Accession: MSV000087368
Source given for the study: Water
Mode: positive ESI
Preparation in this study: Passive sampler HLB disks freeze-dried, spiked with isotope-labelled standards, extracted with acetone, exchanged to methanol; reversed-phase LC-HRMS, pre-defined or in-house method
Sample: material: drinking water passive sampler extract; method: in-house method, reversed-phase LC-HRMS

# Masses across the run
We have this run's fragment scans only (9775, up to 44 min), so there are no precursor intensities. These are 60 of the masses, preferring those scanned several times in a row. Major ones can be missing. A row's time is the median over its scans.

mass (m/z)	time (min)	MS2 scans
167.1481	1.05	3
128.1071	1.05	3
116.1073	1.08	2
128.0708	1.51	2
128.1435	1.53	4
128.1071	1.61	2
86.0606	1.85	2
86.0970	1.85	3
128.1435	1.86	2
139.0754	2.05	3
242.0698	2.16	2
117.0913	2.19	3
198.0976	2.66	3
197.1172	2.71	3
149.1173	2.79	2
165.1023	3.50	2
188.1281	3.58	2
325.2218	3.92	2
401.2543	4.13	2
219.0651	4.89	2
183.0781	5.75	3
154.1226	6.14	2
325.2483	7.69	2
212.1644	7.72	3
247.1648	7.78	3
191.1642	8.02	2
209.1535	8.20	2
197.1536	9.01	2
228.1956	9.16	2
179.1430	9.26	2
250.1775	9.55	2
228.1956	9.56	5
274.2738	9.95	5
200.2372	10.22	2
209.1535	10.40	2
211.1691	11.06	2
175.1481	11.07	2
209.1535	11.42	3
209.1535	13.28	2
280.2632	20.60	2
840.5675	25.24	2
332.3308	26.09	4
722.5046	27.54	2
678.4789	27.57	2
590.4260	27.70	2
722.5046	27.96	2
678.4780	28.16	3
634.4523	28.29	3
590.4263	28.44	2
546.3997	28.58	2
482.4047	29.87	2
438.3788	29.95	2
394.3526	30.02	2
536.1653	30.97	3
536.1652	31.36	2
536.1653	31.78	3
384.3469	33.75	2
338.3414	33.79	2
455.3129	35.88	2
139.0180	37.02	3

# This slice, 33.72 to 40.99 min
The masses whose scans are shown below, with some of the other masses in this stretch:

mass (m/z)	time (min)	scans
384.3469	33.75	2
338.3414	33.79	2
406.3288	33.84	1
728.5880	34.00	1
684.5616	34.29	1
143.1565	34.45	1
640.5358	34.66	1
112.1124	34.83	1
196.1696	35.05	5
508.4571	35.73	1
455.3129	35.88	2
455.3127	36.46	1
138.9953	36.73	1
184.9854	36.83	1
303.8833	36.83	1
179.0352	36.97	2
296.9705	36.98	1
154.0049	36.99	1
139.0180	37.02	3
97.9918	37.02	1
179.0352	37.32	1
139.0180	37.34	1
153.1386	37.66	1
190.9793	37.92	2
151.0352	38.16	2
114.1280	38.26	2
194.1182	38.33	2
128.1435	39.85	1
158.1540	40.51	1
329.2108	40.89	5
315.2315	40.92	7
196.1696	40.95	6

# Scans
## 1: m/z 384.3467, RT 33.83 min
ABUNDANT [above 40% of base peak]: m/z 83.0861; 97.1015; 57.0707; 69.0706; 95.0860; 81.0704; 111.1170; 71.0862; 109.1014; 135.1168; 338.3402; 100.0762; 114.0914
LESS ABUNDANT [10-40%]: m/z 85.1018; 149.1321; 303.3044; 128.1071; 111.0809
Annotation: Likely formula C23H45NO3 ([M+H]+, ion C23H46NO3+).
Annotated peaks:
  303.3044: C22H39+
  149.1321: C11H17+
  135.1168: C10H15+
  128.1071: C7H14NO+
  114.0914: C6H12NO+
  111.1170: C8H15+
  111.0809: C7H11O+
  109.1014: C8H13+
  100.0762: C5H10NO+
  97.1015: C7H13+
  95.0860: C7H11+
  85.1018: C6H13+
  83.0861: C6H11+
  81.0704: C6H9+
  71.0862: C5H11+
  69.0706: C5H9+
  57.0707: C4H9+

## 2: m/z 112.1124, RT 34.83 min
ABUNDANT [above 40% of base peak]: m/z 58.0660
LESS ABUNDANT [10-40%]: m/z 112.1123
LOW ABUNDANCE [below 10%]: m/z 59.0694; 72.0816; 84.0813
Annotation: Ion formula probably C7H14N+. This spectrum alone may not be enough to confirm it.
Annotated peaks:
  112.1123: precursor
  58.0660: C3H8N+
Chance of each structure for C7H14N [M]+:
  1,1-dimethyl-3,6-dihydro-2H-pyridin-1-ium, C[N+]1(C)CC=CCC1 22%
  other 78%

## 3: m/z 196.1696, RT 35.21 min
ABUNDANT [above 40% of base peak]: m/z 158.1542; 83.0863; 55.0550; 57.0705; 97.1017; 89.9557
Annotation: Ion formula C12H22NO+; adduct and structure open.
Annotated peaks:
  158.1542: C9H20NO+
  97.1017: C7H13+
  83.0863: C6H11+
  57.0705: C4H9+
  55.0550: C4H7+

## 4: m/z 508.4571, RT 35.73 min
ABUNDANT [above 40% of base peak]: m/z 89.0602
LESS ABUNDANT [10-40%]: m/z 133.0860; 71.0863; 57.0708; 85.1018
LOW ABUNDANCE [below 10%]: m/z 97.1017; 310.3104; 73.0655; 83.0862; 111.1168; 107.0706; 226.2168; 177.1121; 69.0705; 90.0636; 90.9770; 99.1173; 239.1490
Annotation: Likely formula C28H58O6 ([M+NH4]+, ion C28H62NO6+). Class: Organooxygen compounds.
Annotated peaks:
  97.1017: C7H13+
  85.1018: C6H13+
  71.0863: C5H11+
  57.0708: C4H9+
Chance of each structure for C28H58O6 [M+NH4]+:
  2-[2-[2-[2-(2-octadecoxyethoxy)ethoxy]ethoxy]ethoxy]ethanol, CCCCCCCCCCCCCCCCCCOCCOCCOCCOCCOCCO 49%
  other 51%

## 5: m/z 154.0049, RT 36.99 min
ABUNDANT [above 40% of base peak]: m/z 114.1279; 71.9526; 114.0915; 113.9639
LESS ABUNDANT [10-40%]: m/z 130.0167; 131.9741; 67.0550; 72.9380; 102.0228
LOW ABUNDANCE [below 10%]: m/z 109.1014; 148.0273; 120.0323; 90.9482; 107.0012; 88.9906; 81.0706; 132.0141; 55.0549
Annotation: Unknown.

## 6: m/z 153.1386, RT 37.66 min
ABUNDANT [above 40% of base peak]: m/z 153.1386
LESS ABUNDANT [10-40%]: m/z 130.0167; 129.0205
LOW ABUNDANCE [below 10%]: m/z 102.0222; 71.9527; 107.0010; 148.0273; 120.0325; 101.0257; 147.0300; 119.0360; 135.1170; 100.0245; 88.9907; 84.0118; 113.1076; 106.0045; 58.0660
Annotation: Ion formula probably C9H17N2+.

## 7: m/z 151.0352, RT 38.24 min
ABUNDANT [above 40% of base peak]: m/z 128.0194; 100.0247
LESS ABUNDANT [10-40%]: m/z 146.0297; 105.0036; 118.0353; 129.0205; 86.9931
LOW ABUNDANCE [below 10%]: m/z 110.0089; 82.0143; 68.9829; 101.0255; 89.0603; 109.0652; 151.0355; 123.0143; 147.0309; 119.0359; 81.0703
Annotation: Likely magnesium adduct ion: MgC5H7N2O2+.

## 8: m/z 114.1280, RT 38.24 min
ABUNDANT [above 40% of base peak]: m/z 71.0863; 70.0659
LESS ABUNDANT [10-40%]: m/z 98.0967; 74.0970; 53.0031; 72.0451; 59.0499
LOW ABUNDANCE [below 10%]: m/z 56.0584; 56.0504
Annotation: Ion formula probably C7H16N+.
Annotated peaks:
  98.0967: C6H12N+
  74.0970: C4H12N+
  71.0863: C5H11+
  70.0659: C4H8N+
  56.0504: C3H6N+

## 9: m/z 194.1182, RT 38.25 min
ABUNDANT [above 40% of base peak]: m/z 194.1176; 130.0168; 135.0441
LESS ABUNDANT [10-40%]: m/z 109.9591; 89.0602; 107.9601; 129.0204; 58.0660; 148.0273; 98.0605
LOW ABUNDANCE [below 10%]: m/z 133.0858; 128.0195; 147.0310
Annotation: Likely formula C11H15NO2 ([M+H]+, ion C11H16NO2+).

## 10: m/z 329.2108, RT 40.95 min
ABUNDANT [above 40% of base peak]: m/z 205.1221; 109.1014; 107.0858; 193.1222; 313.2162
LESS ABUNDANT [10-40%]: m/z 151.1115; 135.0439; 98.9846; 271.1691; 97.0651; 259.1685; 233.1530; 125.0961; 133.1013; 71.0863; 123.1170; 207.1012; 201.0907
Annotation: Ion formula C21H29O3+; adduct and structure open.
Annotated peaks:
  271.1691: C18H23O2+
  259.1685: C17H23O2+
  233.1530: C15H21O2+
  207.1012: C12H15O3+
  205.1221: C13H17O2+
  201.0907: C13H13O2+
  193.1222: C12H17O2+
  151.1115: C10H15O+
  135.0439: C8H7O2+
  133.1013: C10H13+
  125.0961: C8H13O+
  123.1170: C9H15+
  109.1014: C8H13+
  107.0858: C8H11+
  97.0651: C6H9O+
  71.0863: C5H11+

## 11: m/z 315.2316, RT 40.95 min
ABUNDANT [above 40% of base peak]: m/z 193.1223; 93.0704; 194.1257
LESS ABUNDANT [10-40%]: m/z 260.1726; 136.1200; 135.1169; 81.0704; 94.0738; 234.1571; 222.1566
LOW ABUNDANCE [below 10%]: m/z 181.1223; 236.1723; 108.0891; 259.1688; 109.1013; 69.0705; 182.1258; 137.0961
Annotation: Likely formula C21H30O2 ([M+H]+, ion C21H31O2+).
Annotated peaks:
  259.1688: C17H23O2+
  193.1223: C12H17O2+
  181.1223: C11H17O2+
  137.0961: C9H13O+
  135.1169: C10H15+
  109.1013: C8H13+
  93.0704: C7H9+
  81.0704: C6H9+
  69.0705: C5H9+
Chance of each structure for C21H30O2 [M+H]+:
  delta9-Tetrahydrocannabinol, CCCCCc1cc(O)c2c(c1)OC(C)(C)C1CCC(C)=CC21 20%
  Cannabidiol, C=C(C)C1CCC(C)=CC1c1c(O)cc(CCCCC)cc1O 19%
  Isotetrahydrocannabinol, C=C(C)C1CCC2(C)CC1c1c(O)cc(CCCCC)cc1O2 4%
  C=C(C)C1CCC=C(C)C1c1c(O)cc(CCCCC)cc1O 4%
  CC=CC1CCC(C)=CC1c1c(O)cc(CCCCC)cc1O 4%
  other 49%

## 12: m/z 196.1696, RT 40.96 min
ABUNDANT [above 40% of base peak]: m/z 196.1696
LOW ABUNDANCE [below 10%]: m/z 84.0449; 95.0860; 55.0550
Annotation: Ion formula C12H22NO+; adduct and structure open.
Annotated peaks:
  196.1696: precursor
  95.0860: C7H11+
  84.0449: C4H6NO+
  55.0550: C4H7+

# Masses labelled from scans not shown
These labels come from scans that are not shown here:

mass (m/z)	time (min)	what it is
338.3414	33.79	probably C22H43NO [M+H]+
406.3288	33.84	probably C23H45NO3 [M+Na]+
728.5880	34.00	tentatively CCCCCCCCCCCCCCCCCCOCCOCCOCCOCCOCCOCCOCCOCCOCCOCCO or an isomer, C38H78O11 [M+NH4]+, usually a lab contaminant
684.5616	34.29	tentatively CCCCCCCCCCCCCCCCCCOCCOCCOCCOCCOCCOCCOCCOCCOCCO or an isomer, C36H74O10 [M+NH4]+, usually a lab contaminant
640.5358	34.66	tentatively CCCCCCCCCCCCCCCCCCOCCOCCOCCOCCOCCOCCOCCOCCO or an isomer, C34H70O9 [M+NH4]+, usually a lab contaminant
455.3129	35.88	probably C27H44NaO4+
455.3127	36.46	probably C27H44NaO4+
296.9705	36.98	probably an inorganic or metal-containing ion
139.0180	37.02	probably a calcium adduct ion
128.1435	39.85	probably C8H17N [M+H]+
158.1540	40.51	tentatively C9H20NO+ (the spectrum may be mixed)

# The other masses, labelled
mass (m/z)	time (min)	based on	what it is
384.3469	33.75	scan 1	probably C23H45NO3 [M+H]+
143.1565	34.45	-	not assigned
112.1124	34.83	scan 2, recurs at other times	tentatively C7H14N+ (perhaps background, or a peak's tail)
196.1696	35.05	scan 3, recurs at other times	C12H22NO+ (perhaps background, or a peak's tail)
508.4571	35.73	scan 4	probably C28H58O6 [M+NH4]+
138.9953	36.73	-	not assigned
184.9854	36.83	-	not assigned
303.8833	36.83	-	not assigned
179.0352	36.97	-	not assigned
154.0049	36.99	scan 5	not assigned
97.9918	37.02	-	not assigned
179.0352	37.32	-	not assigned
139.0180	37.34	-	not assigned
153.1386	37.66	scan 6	tentatively C9H17N2+
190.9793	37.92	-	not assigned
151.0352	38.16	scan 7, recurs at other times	probably a magnesium adduct ion (perhaps background, or a peak's tail)
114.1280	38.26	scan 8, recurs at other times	tentatively C7H16N+ (perhaps background, or a peak's tail)
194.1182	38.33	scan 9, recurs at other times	probably C11H15NO2 [M+H]+ (perhaps background, or a peak's tail)
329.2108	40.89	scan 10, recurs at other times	C21H29O3+ (perhaps background, or a peak's tail)
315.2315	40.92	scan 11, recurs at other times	probably C21H30O2 [M+H]+ (perhaps background, or a peak's tail)
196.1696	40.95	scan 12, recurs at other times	C12H22NO+ (perhaps background, or a peak's tail)